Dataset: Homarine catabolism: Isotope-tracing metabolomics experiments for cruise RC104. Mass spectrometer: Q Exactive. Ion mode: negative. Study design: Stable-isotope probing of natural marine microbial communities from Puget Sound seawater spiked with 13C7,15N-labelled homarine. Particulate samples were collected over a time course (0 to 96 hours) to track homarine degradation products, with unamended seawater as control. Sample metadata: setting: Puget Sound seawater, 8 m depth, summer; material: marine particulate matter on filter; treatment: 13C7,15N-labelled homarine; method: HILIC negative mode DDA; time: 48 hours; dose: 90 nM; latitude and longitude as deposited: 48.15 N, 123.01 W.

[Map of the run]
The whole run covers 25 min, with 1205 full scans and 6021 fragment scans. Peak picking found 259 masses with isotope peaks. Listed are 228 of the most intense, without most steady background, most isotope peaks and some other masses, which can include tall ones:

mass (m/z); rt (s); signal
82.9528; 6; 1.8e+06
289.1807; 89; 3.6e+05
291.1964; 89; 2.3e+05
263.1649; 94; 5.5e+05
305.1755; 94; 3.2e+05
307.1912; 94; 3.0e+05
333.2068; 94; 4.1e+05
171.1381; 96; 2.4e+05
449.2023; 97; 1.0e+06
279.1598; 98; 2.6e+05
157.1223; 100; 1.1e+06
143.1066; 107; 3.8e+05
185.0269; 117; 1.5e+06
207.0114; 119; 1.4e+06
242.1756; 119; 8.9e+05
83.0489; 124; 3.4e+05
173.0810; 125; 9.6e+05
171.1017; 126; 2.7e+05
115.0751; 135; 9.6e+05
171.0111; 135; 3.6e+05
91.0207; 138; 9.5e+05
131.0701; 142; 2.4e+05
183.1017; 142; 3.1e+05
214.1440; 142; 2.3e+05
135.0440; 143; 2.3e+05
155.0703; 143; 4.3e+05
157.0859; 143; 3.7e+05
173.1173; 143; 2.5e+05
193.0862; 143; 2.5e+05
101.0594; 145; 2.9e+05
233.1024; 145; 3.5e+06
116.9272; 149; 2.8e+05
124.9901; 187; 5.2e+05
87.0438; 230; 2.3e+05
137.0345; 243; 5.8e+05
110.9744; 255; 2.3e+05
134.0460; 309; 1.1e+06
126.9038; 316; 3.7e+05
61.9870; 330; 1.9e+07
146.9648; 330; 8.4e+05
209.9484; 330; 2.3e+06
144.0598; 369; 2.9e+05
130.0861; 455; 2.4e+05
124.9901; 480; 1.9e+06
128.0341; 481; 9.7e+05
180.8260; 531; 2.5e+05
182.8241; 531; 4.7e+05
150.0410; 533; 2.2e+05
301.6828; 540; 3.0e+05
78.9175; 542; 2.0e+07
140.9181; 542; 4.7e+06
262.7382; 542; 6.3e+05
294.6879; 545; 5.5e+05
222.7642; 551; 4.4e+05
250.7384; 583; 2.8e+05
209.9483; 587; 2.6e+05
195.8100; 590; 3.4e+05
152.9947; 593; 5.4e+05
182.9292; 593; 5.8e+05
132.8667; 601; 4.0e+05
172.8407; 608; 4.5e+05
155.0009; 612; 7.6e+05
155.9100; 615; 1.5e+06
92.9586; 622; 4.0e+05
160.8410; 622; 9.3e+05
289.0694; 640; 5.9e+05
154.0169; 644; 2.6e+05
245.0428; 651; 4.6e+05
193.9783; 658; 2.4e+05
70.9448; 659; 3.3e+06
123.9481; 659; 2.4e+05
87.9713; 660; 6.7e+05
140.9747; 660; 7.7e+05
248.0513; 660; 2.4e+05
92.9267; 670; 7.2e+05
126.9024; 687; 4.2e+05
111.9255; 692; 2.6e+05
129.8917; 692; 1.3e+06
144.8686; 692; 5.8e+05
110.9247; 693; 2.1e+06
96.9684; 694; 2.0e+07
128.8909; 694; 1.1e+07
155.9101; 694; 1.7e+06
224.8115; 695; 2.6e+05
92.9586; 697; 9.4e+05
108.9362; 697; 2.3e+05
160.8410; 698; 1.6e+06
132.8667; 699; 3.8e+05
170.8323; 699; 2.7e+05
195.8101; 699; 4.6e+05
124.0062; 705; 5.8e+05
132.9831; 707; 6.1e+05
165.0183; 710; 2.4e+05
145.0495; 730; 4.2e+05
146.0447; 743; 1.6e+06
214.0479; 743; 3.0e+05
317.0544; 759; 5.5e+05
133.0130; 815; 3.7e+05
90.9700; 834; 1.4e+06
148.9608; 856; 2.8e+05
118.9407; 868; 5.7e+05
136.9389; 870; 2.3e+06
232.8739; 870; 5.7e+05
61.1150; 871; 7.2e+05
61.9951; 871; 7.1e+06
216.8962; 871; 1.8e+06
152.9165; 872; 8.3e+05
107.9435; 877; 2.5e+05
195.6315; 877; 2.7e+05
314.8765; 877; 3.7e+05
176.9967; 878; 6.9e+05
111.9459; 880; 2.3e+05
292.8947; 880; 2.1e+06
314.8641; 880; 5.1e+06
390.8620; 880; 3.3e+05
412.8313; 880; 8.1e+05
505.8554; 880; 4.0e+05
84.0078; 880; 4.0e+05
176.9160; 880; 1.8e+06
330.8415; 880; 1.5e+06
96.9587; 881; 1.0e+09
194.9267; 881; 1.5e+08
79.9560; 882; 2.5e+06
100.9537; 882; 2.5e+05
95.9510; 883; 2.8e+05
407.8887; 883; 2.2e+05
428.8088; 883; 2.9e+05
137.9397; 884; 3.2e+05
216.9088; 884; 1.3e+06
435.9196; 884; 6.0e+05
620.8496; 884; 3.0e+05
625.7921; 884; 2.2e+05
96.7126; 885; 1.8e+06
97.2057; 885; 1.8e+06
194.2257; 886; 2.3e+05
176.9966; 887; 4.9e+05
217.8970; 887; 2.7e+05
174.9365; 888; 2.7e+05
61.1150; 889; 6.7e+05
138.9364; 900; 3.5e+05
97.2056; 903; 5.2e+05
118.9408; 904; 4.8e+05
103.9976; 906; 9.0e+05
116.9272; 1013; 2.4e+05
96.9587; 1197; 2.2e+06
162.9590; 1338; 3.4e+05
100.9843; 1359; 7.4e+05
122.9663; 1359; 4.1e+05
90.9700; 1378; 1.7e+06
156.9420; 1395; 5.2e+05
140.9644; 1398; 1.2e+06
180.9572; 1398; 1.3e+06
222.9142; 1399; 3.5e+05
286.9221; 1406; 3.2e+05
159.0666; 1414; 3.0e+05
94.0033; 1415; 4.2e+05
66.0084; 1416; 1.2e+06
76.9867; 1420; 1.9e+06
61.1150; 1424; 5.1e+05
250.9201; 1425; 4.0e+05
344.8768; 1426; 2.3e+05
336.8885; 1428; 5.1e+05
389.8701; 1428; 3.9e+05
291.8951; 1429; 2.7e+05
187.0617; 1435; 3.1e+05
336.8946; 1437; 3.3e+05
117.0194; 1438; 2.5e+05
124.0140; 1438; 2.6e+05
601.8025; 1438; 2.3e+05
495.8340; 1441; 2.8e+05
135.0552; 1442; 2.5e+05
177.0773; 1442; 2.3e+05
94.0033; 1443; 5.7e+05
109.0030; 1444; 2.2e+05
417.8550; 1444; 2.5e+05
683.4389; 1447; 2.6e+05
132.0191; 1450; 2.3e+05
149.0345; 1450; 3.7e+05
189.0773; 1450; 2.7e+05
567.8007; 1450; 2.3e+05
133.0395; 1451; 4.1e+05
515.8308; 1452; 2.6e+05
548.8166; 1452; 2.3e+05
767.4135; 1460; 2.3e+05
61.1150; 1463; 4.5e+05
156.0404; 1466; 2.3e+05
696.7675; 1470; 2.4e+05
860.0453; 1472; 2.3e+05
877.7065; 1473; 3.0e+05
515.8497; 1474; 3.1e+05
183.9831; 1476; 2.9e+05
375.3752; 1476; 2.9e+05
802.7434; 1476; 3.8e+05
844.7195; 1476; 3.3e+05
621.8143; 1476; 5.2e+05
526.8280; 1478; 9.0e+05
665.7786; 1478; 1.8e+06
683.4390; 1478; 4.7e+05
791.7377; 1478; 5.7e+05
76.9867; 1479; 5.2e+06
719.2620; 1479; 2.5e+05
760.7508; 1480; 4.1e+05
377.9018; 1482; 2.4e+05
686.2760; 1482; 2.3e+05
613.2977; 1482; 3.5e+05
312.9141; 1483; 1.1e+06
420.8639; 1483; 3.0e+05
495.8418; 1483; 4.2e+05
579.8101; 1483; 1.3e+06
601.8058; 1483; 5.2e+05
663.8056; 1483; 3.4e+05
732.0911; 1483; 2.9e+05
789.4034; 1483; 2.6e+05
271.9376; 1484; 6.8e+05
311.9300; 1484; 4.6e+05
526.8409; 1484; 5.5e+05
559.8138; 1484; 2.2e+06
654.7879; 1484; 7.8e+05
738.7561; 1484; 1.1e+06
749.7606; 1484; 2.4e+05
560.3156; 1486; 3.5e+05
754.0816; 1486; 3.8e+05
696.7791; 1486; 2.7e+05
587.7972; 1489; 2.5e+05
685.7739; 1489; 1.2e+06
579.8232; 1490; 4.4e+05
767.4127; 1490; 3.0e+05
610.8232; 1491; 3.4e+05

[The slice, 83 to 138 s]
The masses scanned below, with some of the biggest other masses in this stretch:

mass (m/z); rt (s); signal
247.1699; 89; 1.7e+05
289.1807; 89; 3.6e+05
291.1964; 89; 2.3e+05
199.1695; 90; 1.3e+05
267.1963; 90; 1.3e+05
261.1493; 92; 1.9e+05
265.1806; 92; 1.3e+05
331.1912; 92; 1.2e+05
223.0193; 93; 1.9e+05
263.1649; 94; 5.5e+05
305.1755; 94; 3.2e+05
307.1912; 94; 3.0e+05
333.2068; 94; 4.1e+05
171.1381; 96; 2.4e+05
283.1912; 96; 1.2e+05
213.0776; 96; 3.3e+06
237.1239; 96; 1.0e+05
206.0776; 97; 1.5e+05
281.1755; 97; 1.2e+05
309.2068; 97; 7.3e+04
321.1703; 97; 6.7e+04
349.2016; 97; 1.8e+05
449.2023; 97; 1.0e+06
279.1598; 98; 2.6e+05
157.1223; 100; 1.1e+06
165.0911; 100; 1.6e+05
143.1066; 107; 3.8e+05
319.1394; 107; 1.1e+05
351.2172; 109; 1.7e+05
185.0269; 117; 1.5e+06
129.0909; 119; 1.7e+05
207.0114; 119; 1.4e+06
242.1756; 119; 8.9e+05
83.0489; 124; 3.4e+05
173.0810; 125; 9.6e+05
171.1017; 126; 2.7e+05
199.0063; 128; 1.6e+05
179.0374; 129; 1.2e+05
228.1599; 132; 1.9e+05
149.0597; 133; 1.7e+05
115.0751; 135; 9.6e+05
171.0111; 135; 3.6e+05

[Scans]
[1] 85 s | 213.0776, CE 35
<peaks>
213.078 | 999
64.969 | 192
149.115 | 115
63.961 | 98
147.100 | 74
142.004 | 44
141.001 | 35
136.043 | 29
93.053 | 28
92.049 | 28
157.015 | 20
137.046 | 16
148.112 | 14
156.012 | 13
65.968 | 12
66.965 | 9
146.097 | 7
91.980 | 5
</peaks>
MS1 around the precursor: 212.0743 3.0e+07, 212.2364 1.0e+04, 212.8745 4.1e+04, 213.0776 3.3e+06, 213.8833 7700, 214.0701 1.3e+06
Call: Neutral losses: C4H8 to 157.015. Low-mass fragments fit 157.015 C6H5O5-. Formula: undetermined. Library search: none.

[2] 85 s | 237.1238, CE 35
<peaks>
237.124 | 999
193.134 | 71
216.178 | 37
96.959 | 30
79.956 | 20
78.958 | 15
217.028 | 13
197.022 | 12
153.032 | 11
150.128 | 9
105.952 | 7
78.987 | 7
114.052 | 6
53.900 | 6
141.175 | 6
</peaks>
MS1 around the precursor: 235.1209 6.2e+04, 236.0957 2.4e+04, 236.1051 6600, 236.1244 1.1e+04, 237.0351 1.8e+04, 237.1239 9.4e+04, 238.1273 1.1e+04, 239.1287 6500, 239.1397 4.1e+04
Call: The ion is C12H17N2O3-. This scan alone may not settle the call.

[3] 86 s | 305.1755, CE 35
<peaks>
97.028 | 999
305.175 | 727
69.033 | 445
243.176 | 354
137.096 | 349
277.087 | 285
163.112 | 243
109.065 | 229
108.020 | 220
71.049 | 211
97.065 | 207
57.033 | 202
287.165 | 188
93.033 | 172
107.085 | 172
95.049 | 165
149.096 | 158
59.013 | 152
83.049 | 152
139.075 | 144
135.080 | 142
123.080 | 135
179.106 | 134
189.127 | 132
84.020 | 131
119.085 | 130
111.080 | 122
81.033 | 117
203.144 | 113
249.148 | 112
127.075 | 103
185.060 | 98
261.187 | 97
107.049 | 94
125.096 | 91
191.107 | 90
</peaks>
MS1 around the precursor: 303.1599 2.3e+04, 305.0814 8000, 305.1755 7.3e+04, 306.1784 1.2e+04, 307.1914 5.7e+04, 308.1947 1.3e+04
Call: Ion formula probably C18H25O4-. This scan alone may not settle the call.

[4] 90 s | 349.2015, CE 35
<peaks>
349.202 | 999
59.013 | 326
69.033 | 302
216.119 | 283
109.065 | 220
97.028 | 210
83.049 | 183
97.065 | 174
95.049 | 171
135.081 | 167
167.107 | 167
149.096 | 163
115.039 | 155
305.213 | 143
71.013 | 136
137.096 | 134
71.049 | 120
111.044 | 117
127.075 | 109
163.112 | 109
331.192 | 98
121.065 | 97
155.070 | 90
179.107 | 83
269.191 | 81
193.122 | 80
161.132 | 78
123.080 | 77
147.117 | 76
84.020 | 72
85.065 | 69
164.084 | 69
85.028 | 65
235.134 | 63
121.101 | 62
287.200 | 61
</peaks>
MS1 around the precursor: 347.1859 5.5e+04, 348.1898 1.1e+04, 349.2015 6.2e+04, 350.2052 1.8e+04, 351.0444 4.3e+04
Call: The ion is C20H29O5-. This scan alone may not settle the call.

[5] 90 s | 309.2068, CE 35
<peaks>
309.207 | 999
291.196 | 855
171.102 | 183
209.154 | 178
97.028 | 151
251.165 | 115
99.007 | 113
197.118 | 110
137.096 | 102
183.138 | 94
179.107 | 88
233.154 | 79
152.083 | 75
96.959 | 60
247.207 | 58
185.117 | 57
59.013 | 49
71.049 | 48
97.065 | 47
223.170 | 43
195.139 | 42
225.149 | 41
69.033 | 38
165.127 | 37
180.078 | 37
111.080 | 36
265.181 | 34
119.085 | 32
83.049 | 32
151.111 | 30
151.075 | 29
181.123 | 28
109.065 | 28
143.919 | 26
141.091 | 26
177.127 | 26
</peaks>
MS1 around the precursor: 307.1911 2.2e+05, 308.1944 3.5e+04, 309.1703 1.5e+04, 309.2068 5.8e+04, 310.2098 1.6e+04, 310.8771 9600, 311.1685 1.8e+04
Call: The ion is C18H29O4-. This scan alone may not settle the call.

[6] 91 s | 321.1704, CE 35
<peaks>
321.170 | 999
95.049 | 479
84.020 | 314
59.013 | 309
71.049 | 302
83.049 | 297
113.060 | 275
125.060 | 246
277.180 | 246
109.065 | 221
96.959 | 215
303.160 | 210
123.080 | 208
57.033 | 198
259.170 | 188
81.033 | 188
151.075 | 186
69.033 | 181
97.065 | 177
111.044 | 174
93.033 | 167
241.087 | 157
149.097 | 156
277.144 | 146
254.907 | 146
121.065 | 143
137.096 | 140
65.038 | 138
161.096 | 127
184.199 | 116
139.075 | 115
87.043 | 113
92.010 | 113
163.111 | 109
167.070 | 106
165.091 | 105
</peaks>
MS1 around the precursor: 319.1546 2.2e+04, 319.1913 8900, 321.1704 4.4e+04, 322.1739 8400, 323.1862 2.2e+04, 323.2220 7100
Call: Ion formula probably C18H25O5-. This scan alone may not settle the call.

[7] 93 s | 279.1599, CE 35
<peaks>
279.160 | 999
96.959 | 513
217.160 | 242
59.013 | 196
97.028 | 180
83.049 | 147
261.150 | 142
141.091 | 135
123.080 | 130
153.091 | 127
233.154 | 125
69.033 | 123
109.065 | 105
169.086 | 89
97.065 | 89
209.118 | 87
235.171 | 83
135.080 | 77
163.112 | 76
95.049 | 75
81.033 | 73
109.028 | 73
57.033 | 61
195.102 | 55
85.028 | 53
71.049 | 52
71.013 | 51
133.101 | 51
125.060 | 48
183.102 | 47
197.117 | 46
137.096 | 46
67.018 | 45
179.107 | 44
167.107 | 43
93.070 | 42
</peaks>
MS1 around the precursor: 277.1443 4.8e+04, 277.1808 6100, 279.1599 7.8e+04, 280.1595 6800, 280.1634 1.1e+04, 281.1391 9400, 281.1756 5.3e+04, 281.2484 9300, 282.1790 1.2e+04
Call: The ion is C16H23O4-.

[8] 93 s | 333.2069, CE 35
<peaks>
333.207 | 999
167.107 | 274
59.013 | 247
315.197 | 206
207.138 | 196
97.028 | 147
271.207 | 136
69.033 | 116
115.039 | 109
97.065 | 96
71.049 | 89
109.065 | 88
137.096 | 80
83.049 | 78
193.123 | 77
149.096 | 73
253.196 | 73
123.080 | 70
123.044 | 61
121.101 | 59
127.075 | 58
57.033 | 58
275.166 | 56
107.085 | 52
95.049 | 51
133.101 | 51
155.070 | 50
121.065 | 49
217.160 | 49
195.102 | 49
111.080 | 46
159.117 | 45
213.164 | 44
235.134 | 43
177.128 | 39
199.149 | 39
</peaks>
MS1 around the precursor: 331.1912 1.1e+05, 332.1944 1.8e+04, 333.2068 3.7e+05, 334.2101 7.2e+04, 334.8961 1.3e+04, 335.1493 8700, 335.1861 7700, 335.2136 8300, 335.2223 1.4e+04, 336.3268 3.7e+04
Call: The ion is C20H29O4-. This scan alone may not settle the call.

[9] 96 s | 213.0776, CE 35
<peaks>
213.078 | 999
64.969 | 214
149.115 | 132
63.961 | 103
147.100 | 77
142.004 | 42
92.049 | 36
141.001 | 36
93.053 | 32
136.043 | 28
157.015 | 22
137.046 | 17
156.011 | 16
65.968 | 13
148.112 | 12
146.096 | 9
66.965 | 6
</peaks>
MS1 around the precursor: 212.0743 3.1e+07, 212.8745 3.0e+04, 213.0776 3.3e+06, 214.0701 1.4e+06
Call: Neutral losses: C4H8 to 157.015. Low-mass fragments fit 157.015 C6H5O5-. Formula: undetermined. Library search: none.

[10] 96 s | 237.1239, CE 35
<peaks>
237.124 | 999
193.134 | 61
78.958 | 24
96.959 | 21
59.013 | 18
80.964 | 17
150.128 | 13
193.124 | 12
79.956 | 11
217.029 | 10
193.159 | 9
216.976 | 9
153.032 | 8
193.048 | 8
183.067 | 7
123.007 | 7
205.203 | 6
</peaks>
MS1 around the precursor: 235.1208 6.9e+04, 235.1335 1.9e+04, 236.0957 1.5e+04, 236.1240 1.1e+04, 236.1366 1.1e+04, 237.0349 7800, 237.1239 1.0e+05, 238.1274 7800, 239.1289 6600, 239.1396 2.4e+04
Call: The ion is C12H17N2O3-. This scan alone may not settle the call.

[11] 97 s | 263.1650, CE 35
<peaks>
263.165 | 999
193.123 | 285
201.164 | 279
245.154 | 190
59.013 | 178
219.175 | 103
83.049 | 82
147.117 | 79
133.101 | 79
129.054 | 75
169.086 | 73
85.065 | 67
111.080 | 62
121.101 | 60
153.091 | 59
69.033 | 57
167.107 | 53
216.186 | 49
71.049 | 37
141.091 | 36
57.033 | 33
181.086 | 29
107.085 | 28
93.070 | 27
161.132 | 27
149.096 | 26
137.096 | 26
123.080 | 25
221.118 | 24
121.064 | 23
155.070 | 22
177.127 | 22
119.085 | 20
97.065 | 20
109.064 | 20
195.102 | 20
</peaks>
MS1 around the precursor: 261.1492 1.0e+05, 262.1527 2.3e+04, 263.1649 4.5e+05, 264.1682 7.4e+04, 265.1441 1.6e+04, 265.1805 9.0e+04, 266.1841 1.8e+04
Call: Ion formula probably C16H23O3-. May be an in-source fragment.

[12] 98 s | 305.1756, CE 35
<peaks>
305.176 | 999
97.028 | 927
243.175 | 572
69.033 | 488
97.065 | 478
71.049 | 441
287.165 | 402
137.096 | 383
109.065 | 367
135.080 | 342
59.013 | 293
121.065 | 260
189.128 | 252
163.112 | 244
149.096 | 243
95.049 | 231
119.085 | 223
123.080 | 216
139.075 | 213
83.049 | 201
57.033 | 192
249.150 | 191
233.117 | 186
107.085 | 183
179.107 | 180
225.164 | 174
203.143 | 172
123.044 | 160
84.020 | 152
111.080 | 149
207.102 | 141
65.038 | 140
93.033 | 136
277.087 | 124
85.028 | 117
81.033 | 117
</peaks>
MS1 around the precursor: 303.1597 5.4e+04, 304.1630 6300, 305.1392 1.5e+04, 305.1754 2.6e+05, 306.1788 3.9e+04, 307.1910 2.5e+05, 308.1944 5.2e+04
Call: Ion formula probably C18H25O4-. This scan alone may not settle the call.

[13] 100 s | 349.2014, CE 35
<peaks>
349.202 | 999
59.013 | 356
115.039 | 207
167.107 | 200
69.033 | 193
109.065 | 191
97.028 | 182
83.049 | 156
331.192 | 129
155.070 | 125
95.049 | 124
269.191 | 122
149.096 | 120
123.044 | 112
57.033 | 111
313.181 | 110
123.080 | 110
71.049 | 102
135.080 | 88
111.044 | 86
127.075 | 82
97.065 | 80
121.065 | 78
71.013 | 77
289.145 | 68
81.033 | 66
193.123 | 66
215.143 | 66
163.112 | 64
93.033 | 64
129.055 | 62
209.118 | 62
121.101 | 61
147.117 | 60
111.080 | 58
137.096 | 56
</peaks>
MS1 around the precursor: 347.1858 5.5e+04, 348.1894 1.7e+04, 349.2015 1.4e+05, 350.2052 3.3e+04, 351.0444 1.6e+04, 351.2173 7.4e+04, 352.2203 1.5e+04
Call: The ion is C20H29O5-. This scan alone may not settle the call.

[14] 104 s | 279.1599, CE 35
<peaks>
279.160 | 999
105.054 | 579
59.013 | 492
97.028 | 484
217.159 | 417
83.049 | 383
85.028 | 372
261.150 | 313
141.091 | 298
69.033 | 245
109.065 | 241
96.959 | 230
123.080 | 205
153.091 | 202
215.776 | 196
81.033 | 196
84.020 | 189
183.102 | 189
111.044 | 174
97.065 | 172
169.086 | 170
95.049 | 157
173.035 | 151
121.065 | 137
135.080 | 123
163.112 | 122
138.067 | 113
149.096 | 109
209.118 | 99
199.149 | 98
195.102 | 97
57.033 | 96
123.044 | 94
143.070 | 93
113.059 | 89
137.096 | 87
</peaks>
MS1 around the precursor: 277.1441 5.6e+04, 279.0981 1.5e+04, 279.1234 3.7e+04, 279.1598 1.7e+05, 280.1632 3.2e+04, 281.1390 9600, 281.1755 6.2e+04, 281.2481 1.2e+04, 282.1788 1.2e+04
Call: The ion is C16H23O4-. This scan alone may not settle the call.

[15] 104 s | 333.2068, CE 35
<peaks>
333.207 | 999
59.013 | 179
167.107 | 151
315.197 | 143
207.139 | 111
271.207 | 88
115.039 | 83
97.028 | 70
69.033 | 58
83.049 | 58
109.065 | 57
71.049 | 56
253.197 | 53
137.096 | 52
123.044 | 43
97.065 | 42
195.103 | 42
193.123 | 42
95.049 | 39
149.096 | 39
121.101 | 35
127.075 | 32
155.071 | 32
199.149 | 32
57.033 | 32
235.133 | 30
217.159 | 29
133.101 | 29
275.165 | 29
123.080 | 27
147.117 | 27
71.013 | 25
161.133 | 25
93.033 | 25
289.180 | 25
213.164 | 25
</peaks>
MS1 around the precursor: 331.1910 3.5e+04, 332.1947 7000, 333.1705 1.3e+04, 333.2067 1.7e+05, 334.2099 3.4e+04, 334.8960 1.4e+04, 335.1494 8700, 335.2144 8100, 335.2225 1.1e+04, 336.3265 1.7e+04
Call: The ion is C20H29O4-.

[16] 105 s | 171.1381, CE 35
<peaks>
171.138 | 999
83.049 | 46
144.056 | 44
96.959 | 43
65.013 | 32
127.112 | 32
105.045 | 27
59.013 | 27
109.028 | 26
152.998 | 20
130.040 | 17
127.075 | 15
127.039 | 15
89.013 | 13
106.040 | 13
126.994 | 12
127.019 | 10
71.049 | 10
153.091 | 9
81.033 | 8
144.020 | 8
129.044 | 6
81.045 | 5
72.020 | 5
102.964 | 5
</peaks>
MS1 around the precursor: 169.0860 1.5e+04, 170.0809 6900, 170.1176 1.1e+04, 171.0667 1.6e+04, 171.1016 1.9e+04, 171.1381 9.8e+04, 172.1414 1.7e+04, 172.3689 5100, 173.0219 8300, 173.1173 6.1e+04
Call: Ion formula probably C10H19O2-. This spectrum alone may not be enough to confirm it.

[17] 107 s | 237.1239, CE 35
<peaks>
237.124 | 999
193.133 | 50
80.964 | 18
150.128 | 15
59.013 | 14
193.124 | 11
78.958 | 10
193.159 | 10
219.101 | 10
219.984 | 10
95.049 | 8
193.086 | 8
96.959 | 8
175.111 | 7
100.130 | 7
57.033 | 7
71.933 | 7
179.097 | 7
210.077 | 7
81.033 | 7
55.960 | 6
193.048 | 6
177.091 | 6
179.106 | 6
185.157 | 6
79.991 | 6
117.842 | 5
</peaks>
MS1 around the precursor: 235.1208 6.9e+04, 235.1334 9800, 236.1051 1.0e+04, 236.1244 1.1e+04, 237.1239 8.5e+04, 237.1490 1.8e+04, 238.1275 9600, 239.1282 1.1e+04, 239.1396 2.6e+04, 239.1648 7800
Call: The ion is C12H17N2O3-. This scan alone may not settle the call.

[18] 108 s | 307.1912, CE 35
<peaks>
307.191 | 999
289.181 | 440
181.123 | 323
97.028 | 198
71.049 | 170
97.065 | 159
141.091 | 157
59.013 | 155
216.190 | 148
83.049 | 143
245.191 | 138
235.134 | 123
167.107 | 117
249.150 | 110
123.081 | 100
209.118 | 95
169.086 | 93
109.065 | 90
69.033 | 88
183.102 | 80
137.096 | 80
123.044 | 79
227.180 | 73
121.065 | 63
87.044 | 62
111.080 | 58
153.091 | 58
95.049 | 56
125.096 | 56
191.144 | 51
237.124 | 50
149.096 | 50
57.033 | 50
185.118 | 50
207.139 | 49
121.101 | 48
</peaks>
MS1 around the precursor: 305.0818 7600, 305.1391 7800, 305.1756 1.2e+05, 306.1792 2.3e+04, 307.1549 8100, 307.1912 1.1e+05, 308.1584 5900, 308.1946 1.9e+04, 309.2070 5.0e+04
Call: Ion formula probably C18H27O4-.

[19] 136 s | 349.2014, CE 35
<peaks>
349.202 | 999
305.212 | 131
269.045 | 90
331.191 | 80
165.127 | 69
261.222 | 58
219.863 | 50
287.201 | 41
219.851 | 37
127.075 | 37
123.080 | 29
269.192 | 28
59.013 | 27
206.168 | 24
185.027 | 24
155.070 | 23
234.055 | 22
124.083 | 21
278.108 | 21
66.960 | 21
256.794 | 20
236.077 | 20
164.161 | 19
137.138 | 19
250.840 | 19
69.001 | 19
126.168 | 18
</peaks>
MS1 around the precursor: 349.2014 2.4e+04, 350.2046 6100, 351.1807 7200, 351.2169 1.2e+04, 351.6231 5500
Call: Likely formula C20H30O5 ([M-H]-, ion C20H29O5-).

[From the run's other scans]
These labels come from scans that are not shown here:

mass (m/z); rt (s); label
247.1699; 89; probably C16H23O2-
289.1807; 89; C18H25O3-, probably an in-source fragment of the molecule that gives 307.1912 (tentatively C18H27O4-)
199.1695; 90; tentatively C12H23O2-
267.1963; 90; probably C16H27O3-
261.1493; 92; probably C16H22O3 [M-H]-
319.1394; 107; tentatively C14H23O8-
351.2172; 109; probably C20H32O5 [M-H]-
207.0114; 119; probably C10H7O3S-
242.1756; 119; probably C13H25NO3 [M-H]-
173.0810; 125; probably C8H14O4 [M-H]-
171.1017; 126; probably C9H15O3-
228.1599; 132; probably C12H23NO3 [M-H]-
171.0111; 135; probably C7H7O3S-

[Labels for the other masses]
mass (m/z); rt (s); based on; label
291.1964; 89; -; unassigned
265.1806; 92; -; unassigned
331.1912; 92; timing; probably [M-H-H2O]- of the molecule that gives 349.2016 (C20H30O5)
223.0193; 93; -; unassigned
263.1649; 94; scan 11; tentatively C16H23O3-
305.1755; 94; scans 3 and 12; tentatively C18H25O4-
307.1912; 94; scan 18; tentatively C18H27O4-
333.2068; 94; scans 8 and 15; probably C20H29O4-
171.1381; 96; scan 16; tentatively C10H19O2-
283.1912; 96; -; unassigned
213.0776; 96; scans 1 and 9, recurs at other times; unassigned (perhaps background, or a peak's tail)
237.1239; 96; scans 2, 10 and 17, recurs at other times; probably C12H17N2O3- (perhaps background, or a peak's tail)
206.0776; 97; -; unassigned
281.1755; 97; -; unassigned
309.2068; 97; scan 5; probably C18H29O4-
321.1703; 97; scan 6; tentatively C18H25O5-
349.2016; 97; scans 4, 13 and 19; probably C20H30O5 [M-H]-
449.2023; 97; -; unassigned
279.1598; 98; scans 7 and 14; probably C16H23O4-
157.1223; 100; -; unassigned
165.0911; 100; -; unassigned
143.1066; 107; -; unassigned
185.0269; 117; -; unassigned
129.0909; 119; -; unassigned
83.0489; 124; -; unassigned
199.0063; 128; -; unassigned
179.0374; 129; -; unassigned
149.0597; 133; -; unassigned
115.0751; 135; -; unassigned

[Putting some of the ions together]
- At 97 s, 2 masses probably come from one molecule, C20H30O5: 349.2016 [M-H]- and 331.1912 [M-H-H2O]-.